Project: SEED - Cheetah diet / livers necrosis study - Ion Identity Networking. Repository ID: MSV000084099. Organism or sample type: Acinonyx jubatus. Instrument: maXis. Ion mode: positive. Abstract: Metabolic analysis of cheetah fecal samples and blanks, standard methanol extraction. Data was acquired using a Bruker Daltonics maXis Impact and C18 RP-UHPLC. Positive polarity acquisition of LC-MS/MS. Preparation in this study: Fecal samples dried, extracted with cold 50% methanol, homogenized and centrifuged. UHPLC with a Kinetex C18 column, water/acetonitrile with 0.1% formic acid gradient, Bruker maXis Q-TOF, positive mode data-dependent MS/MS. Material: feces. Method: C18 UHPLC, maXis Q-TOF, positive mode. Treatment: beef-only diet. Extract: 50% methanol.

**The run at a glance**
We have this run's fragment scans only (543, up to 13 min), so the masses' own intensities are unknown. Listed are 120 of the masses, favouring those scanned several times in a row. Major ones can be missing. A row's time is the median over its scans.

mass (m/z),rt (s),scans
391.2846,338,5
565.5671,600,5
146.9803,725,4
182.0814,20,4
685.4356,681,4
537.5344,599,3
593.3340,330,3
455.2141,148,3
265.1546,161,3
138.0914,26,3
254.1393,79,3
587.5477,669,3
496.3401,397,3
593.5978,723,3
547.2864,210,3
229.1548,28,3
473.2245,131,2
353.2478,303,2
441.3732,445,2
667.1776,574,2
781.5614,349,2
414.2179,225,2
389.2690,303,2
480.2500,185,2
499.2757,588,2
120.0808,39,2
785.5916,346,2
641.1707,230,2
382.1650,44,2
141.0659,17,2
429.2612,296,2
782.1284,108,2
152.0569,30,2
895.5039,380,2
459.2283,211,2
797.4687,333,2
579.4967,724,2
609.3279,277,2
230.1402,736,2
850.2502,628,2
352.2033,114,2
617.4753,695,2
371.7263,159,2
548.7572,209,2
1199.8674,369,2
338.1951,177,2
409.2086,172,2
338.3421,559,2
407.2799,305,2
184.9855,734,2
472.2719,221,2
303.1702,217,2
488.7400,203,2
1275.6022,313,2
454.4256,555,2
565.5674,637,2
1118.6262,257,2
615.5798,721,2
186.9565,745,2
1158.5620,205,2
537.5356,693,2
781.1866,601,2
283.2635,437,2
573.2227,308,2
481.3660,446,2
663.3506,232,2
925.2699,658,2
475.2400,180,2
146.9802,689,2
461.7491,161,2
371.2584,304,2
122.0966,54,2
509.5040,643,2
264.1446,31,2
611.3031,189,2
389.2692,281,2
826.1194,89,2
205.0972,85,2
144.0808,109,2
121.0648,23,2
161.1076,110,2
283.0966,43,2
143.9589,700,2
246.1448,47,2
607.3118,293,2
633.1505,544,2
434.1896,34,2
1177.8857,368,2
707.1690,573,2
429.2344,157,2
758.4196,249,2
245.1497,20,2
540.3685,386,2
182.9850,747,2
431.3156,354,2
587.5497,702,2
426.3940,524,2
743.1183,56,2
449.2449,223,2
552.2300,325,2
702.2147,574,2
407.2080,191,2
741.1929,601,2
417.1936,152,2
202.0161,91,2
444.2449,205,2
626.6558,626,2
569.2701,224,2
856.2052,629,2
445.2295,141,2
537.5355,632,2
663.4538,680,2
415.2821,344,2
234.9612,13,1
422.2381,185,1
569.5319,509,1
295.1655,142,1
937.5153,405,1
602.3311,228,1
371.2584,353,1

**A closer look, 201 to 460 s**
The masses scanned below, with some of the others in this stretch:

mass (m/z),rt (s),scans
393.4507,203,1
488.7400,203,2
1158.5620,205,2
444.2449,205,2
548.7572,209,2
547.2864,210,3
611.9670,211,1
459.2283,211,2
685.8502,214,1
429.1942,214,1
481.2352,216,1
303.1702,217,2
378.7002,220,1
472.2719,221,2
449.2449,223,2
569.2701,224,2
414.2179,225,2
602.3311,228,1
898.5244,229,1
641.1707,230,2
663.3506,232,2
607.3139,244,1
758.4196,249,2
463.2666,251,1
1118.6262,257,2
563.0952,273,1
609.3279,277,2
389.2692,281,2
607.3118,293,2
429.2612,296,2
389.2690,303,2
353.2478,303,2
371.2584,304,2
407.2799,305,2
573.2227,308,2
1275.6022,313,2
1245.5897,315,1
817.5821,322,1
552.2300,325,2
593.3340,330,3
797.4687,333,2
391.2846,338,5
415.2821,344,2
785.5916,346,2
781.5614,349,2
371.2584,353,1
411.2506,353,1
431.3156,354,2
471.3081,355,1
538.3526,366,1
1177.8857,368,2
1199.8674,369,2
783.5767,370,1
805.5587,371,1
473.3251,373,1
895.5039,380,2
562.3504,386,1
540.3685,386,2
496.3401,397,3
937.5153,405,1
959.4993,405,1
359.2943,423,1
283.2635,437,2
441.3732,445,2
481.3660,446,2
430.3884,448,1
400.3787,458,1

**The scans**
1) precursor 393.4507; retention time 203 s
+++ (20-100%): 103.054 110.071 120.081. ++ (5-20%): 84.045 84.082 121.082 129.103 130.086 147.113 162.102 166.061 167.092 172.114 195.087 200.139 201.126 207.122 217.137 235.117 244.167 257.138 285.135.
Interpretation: Fragments with one fitting formula: 162.102 C9H12N3+, 147.113 C6H15N2O2+, 130.086 C6H12NO2+, 129.103 C6H13N2O+, 120.081 C8H10N+, 110.071 C5H8N3+, 103.054 C8H7+, 84.045 C4H6NO+. Possible markers: 120.081 (phenylalanine immonium), 110.071 (histidine immonium). No formula scored well. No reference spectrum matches.

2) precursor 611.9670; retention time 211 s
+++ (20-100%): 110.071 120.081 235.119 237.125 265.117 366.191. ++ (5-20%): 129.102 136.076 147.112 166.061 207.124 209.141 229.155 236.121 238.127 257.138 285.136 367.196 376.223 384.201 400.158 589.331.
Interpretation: Fragments with one fitting formula: 136.076 C8H10NO+, 129.102 C6H13N2O+, 120.081 C8H10N+, 110.071 C5H8N3+. Possible markers: 136.076 (tyrosine immonium), 120.081 (phenylalanine immonium), 110.071 (histidine immonium). No formula scored well. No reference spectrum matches.

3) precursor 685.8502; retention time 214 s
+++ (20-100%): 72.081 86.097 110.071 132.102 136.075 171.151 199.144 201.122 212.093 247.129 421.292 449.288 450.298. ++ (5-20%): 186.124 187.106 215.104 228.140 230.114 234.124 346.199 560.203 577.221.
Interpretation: Fragments with one fitting formula: 132.102 C6H14NO2+, 110.071 C5H8N3+, 72.081 C4H10N+. Possible markers: 110.071 (histidine immonium). No formula scored well. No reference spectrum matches.

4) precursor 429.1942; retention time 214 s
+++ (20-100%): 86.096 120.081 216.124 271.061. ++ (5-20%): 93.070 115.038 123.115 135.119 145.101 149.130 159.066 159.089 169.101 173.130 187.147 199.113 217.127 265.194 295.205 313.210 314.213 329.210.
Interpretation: Fragments with one fitting formula: 169.101 C13H13+, 159.066 C7H11O4+, 120.081 C8H10N+, 93.070 C7H9+, 86.096 C5H12N+. Possible markers: 120.081 (phenylalanine immonium), 86.096 (leucine or isoleucine immonium). No formula scored well. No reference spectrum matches.

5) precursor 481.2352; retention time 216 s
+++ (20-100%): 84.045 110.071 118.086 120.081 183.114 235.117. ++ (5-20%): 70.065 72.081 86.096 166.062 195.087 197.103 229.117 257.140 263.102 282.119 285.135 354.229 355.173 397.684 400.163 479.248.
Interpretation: Fragments with one fitting formula: 120.081 C8H10N+, 110.071 C5H8N3+, 72.081 C4H10N+, 70.065 C4H8N+. Possible markers: 120.081 (phenylalanine immonium), 110.071 (histidine immonium). No formula scored well. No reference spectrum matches.

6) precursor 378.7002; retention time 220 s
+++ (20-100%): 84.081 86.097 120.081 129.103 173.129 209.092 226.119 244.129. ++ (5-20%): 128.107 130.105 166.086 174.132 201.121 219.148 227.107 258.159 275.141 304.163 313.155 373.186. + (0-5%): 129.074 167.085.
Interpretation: Fragments with one fitting formula: 173.129 C8H17N2O2+, 129.103 C6H13N2O+, 128.107 C7H14NO+, 120.081 C8H10N+, 86.097 C5H12N+, 84.081 C5H10N+. Possible markers: 120.081 (phenylalanine immonium), 86.097 (leucine or isoleucine immonium), 84.081 (lysine or pipecolate immonium). No formula scored well. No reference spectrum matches.

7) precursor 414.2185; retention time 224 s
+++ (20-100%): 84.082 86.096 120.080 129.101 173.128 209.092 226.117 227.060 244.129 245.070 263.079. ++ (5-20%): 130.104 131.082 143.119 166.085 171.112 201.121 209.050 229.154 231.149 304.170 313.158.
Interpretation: Fragments with one fitting formula: 173.128 C8H17N2O2+, 131.082 C5H11N2O2+, 86.096 C5H12N+. Possible markers: 86.096 (leucine or isoleucine immonium). No formula scored well. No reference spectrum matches.

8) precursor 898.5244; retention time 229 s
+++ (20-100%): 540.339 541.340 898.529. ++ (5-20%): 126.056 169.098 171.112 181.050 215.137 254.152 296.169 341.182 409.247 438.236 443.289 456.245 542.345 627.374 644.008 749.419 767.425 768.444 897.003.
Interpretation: Best ion formula, uncertain: C41H72N9O13+. Estimated probability 0.57.
Peaks:
169.098: C8H13N2O2+
181.050: C9H9O4+
341.182: C15H25N4O5+
409.247: C21H29N8O+
443.289: C22H35N8O2+
749.419: C35H57N8O10+
768.444: C31H62N9O13+
898.529: C41H72N9O13+ precursor

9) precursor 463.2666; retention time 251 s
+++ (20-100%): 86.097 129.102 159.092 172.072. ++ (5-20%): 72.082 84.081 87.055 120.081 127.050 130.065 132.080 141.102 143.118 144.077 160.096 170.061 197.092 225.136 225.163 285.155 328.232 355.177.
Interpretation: Fragments with one fitting formula: 172.072 C6H10N3O3+, 159.092 C10H11N2+, 144.077 C5H10N3O2+, 143.118 C7H15N2O+, 129.102 C6H13N2O+, 127.050 C5H7N2O2+, 87.055 C3H7N2O+, 86.097 C5H12N+, 84.081 C5H10N+. Possible markers: 159.092 (tryptophan immonium), 86.097 (leucine or isoleucine immonium), 84.081 (lysine or pipecolate immonium). No formula scored well. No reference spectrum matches.

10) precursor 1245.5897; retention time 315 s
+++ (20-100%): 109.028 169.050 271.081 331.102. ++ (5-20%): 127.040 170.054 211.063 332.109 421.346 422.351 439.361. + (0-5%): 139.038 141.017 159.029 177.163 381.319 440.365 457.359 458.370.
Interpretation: [M+H]+ of C60H92O27; a weak lead is Soyasaponin Ah, CC(=O)OCC1OC(OC2C(O)COC(OC3C(O)C(C)(C)CC4C5=CCC6C7(C)CCC(OC8OC(C(=O)O)C(O)C(O)C8OC8OCC(O)C(O)C8O)C(C)(CO)C7CCC6(C)C5(C)CCC43C)C2O)C(OC(C)=O)C(OC(C)=O)C1OC(C)=O or something close to it. Estimated probability 0.69.
Peaks:
109.028: C6H5O2+
127.040: C6H7O3+
139.038: C7H7O3+
159.029: C6H7O5+
169.050: C8H9O4+
177.163: C13H21+
271.081: C12H15O7+
331.102: C14H19O9+
421.346: C30H45O+

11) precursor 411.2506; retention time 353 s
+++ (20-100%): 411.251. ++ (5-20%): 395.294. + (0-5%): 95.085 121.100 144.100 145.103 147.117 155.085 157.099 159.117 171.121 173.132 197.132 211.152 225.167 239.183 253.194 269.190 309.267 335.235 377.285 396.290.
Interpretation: Best ion formula, uncertain: C24H36NaO4+.

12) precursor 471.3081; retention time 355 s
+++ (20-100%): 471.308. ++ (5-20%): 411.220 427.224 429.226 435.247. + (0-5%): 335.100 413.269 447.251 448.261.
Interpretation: Composition C27H44NaO5+; not identified further. Another ion of the same compound would help confirm this.

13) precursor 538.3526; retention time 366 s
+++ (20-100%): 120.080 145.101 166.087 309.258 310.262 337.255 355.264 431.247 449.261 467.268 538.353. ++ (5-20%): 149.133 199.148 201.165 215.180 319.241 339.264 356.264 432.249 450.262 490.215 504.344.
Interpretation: C33H48NO5+; most likely C33H47NO5 as [M+H]+. No structure assigned. Estimated probability 0.88.
Ranked candidates for C33H47NO5 [M+H]+:
CC(CCC(=O)NC(Cc1ccccc1)C(=O)O)C1CCC2C3CCC4CC(O)CCC4(C)C3CC(=O)C12C (in silico) (18%)
other (82%)
Peaks:
120.080: C8H10N+
145.101: C11H13+
149.133: C11H17+
166.087: C9H12NO2+
199.148: C15H19+
201.165: C15H21+
215.180: C16H23+
309.258: C23H33+
319.241: C24H31+
355.264: C24H35O2+
467.268: C28H37NO5+•
538.353: C33H48NO5+ precursor

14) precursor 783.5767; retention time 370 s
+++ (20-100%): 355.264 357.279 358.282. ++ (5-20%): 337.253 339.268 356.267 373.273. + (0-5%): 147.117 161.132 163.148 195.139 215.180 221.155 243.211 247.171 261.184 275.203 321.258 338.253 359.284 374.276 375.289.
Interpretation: [M+H]+ of C48H78O8; a weak lead is CC(CCC(=O)O)C1CCC2C3C(O)CC4CC(OC(=O)CCC(C)C5CCC6C7C(O)CC8CC(O)CCC8(C)C7CC(O)C56C)CCC4(C)C3CCC12C or something close to it. Estimated probability 0.52.
Ranked candidates for C48H78O8 [M+H]+:
CC(CCC(=O)O)C1CCC2C3C(O)CC4CC(OC(=O)CCC(C)C5CCC6C7C(O)CC8CC(O)CCC8(C)C7CC(O)C56C)CCC4(C)C3CCC12C (38%)
CC(CCC(=O)OC1CCC2(C)C(C1)CC(O)C1C2CC(O)C2(C)C(C(C)CCC(=O)O)CCC12)C1CCC2C3CCC4CC(O)CCC4(C)C3CC(O)C12C (10%)
CC(CCC(=O)OC1CCC2(C)C(C1)CC(O)C1C2CC(O)C2(C)C(C(C)CCC(=O)O)CCC12)C1CCC2C3C(O)CC4CC(O)CCC4(C)C3CCC12C (7%)
other (45%)
Peaks:
215.180: C16H23+
337.253: C24H33O+
339.268: C24H35O+
355.264: C24H35O2+
357.279: C24H37O2+
373.273: C24H37O3+

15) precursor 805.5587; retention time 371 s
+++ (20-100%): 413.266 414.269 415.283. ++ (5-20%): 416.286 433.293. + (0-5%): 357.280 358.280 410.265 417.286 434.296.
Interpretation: Elutes with scan 14, and the two masses fit one molecule, C48H78O8, as [M+H]+ there and [M+Na]+ here. [M+Na]+ of C48H78O8; a weak lead is CC(CCC(=O)O)C1CCC2C3C(O)CC4CC(OC(=O)CCC(C)C5CCC6C7C(O)CC8CC(O)CCC8(C)C7CC(O)C56C)CCC4(C)C3CCC12C or something close to it. Another ion of the same compound would help confirm this. Estimated probability 0.51.
Peaks:
413.266: C24H38NaO4+
415.283: C24H40NaO4+
433.293: C24H42NaO5+

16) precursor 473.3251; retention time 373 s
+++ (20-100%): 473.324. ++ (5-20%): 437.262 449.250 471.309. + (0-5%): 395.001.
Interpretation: Best ion formula, uncertain: C27H46NaO5+. This scan alone may not settle the call.

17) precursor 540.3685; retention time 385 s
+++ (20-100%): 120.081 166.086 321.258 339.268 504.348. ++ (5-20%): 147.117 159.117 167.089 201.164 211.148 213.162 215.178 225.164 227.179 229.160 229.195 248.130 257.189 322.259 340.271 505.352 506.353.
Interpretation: Likely Phe-DCA, CC(CCC(=O)NC(Cc1ccccc1)C(=O)O)C1CCC2C3CCC4CC(O)CCC4(C)C3CC(O)C12C (C33H49NO5, [M+H]+). Estimated probability 0.73. Likely class: Steroids and steroid derivatives.
Ranked candidates for C33H49NO5 [M+H]+:
Phe-DCA, CC(CCC(=O)NC(Cc1ccccc1)C(=O)O)C1CCC2C3CCC4CC(O)CCC4(C)C3CC(O)C12C (73%)
Phenylalanine conjugated chenodeoxycholic acid, CC(CCC(=O)NC(Cc1ccccc1)C(=O)O)C1CCC2C3C(O)CC4CC(O)CCC4(C)C3CCC12C (4%)
other (23%)
Peaks:
120.081: C8H10N+ phenylalanine immonium
147.117: C11H15+
159.117: C12H15+
166.086: C9H12NO2+ (piece *NC(Cc1ccccc1)C(=O)O)
201.164: C15H21+
211.148: C16H19+
225.164: C17H21+
227.179: C17H23+
229.195: C17H25+
257.189: C18H25O+
321.258: C24H33+
339.268: C24H35O+
504.348: C33H46NO3+ loss of 2 H2O

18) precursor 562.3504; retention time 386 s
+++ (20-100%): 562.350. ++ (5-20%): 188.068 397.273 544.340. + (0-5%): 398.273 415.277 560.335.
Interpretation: Appears at about the same time as scan 17, and together they fit one molecule, C33H49NO5, as [M+H]+ there and [M+Na]+ here. [M+Na]+ of C33H49NO5; probably Phe-DCA, CC(CCC(=O)NC(Cc1ccccc1)C(=O)O)C1CCC2C3CCC4CC(O)CCC4(C)C3CC(O)C12C or a near isomer. Estimated probability 0.87.
Ranked candidates for C33H49NO5 [M+Na]+:
Phe-DCA, CC(CCC(=O)NC(Cc1ccccc1)C(=O)O)C1CCC2C3CCC4CC(O)CCC4(C)C3CC(O)C12C (14%)
CC(CCC(=O)NC(Cc1ccccc1)C(=O)O)C1CCC2C3C(O)CC4CCCCC4(C)C3CC(O)C12C (in silico) (3%)
other (83%)
Peaks:
188.068: C9H11NNaO2+
397.273: C26H37O3+
544.340: C33H47NNaO4+ loss of H2O
562.350: C33H49NNaO5+ precursor

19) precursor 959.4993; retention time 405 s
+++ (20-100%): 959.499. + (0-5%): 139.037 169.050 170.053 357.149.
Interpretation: Best ion formula, uncertain: C49H76NaO17+. This scan alone may not settle the call. Estimated probability 0.80.
Peaks:
139.037: C5H8NaO3+
169.050: C8H9O4+
357.149: C24H21O3+
959.499: C49H76NaO17+ precursor

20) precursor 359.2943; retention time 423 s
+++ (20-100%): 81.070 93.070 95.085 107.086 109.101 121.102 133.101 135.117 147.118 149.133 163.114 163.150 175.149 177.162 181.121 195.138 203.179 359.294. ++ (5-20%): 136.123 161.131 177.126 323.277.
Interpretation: [M+H-H2O]+ of C24H40O3; best candidate, uncertain: Lithocholic acid, CC(CCC(=O)O)C1CCC2C3CCC4CC(O)CCC4(C)C3CCC12C. Estimated probability 0.59.
Ranked candidates for C24H40O3 [M+H-H2O]+:
Lithocholic acid, CC(CCC(=O)O)C1CCC2C3CCC4CC(O)CCC4(C)C3CCC12C (59%)
CC(CCC(=O)O)C1CCC2C3CCC4CCCC(O)C4(C)C3CCC12C (4%)
7alpha-Hydroxy-5beta-cholan-24-oic Acid, CC(CCC(=O)O)C1CCC2C3C(O)CC4CCCCC4(C)C3CCC12C (3%)
other (34%)
Peaks:
81.070: C6H9+
93.070: C7H9+
95.085: C7H11+
107.086: C8H11+
109.101: C8H13+
121.102: C9H13+
133.101: C10H13+
135.117: C10H15+
147.118: C11H15+
149.133: C11H17+
175.149: C13H19+
195.138: C12H19O2+
203.179: C15H23+
359.294: C24H39O2+ precursor

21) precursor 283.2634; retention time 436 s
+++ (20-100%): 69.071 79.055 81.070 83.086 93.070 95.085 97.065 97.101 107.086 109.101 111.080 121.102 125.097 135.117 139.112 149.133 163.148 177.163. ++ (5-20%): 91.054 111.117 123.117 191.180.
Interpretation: C18H35O2+; most likely C18H34O2 as [M+H]+. No structure assigned. Estimated probability 0.86.
Peaks:
69.071: C5H9+
79.055: C6H7+
81.070: C6H9+
83.086: C6H11+
91.054: C7H7+
93.070: C7H9+
95.085: C7H11+
97.065: C6H9O+
97.101: C7H13+
107.086: C8H11+
109.101: C8H13+
111.080: C7H11O+
111.117: C8H15+
121.102: C9H13+
123.117: C9H15+
125.097: C8H13O+
135.117: C10H15+
139.112: C9H15O+
149.133: C11H17+

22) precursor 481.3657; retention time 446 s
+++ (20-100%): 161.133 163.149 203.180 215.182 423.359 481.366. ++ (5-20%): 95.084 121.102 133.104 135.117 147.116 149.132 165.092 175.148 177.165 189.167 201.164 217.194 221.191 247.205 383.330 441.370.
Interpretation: C30H50NaO3+; most likely C30H50O3 as [M+Na]+. No structure assigned. Estimated probability 0.85.
Peaks:
135.117: C10H15+
149.132: C11H17+
161.133: C12H17+
163.149: C12H19+
175.148: C13H19+
177.165: C13H21+
201.164: C15H21+
203.180: C15H23+
217.194: C16H25+
221.191: C15H25O+
247.205: C17H27O+
423.359: C28H48NaO+ loss of C2H2O2
481.366: C30H50NaO3+ precursor

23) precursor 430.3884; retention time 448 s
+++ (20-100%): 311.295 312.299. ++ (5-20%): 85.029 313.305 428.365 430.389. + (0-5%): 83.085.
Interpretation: Best ion formula, uncertain: C25H52NO4+. Estimated probability 0.87.
Ranked candidates for C25H52NO4 [M]+:
bis(2-hydroxyethyl)-methyl-(2-octadecanoyloxyethyl)azanium, CCCCCCCCCCCCCCCCCC(=O)OCC[N+](C)(CCO)CCO (45%)
other (55%)
Peaks:
85.029: C4H5O2+
311.295: C20H39O2+
430.389: C25H52NO4+ precursor

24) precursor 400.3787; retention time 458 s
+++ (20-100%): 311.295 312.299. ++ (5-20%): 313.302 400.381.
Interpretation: [M]+ of C24H50NO3; a weak lead is 2-hydroxyethyl-dimethyl-(2-octadecanoyloxyethyl)azanium, CCCCCCCCCCCCCCCCCC(=O)OCC[N+](C)(C)CCO or something close to it. Estimated probability 0.59.
Peaks:
311.295: C20H39O2+ loss of C4H11NO
400.381: C24H50NO3+ precursor

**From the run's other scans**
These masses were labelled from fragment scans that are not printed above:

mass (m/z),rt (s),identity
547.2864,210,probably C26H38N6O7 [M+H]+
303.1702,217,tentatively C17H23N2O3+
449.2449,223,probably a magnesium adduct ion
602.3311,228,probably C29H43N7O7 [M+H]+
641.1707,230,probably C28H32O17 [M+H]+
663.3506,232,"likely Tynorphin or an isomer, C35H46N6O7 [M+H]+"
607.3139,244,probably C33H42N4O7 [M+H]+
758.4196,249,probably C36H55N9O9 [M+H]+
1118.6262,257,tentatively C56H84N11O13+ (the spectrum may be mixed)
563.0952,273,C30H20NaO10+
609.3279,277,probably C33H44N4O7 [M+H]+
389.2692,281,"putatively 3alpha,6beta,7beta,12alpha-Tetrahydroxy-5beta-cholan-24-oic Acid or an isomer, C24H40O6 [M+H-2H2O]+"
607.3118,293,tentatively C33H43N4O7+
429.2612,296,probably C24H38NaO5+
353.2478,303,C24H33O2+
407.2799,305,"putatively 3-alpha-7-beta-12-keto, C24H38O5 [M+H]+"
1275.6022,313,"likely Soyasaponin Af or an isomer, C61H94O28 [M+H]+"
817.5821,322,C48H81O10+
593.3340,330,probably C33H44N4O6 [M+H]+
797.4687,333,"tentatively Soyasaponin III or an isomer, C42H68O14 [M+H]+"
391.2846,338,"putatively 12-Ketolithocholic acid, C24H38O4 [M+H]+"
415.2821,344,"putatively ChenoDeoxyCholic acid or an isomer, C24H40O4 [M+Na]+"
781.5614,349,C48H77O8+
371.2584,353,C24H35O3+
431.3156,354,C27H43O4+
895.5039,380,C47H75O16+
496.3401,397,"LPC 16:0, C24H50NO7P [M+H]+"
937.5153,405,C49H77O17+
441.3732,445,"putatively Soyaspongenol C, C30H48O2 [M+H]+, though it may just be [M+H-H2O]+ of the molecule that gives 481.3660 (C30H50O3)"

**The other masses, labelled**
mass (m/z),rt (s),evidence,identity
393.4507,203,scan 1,no label
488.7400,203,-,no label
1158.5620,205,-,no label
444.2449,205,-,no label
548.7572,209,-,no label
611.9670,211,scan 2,no label
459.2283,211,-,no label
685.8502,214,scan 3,no label
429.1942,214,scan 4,no label
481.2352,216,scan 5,no label
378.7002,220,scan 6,no label
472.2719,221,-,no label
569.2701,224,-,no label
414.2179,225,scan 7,no label
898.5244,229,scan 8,tentatively C41H72N9O13+
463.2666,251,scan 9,no label
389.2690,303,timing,probably [M+H-H2O]+ of the molecule that gives 407.2799 (putatively 3-alpha-7-beta-12-keto)
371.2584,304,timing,probably [M+H-2H2O]+ of the molecule that gives 407.2799 (putatively 3-alpha-7-beta-12-keto)
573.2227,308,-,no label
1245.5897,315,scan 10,"tentatively Soyasaponin Ah or an isomer, C60H92O27 [M+H]+"
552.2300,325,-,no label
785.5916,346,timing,probably [2M+H]+ of the molecule that gives 415.2821 (putatively ChenoDeoxyCholic acid or an isomer)
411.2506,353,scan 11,tentatively C24H36NaO4+
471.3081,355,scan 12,probably C27H44NaO5+
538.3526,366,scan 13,probably C33H47NO5 [M+H]+
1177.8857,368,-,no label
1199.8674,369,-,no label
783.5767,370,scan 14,"tentatively CC(CCC(=O)O)C1CCC2C3C(O)CC4CC(OC(=O)CCC(C)C5CCC6C7C(O)CC8CC(O)CCC8(C)C7CC(O)C56C)CCC4(C)C3CCC12C or an isomer, C48H78O8 [M+H]+"
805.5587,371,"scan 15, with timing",probably [M+Na]+ of the molecule that gives 783.5767 (C48H78O8)
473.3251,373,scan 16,tentatively C27H46NaO5+
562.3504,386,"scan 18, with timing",probably [M+Na]+ of the molecule that gives 540.3685 (likely Phe-DCA)
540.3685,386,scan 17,"likely Phe-DCA, C33H49NO5 [M+H]+"
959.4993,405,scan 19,tentatively C49H76NaO17+
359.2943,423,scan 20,"tentatively Lithocholic acid, C24H40O3 [M+H-H2O]+"
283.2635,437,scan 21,probably C18H34O2 [M+H]+
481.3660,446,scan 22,probably C30H50O3 [M+Na]+
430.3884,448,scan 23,tentatively C25H52NO4+
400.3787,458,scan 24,"tentatively 2-hydroxyethyl-dimethyl-(2-octadecanoyloxyethyl)azanium or an isomer, C24H50NO3 [M]+, usually a lab contaminant"

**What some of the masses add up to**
- At 305 s, 3 masses probably come from one molecule, putatively 3-alpha-7-beta-12-keto (C24H38O5): 407.2799 [M+H]+, 389.2690 [M+H-H2O]+ and 371.2584 [M+H-2H2O]+.
- At 344 s, 2 masses probably come from one molecule, putatively ChenoDeoxyCholic acid or an isomer (C24H40O4): 415.2821 [M+Na]+ and 785.5916 [2M+H]+.
- At 370 s, 2 masses probably come from one molecule, tentatively CC(CCC(=O)O)C1CCC2C3C(O)CC4CC(OC(=O)CCC(C)C5CCC6C7C(O)CC8CC(O)CCC8(C)C7CC(O)C56C)CCC4(C)C3CCC12C or an isomer (C48H78O8): 783.5767 [M+H]+ and 805.5587 [M+Na]+.
- At 386 s, 2 masses probably come from one molecule, likely Phe-DCA (C33H49NO5): 540.3685 [M+H]+ and 562.3504 [M+Na]+.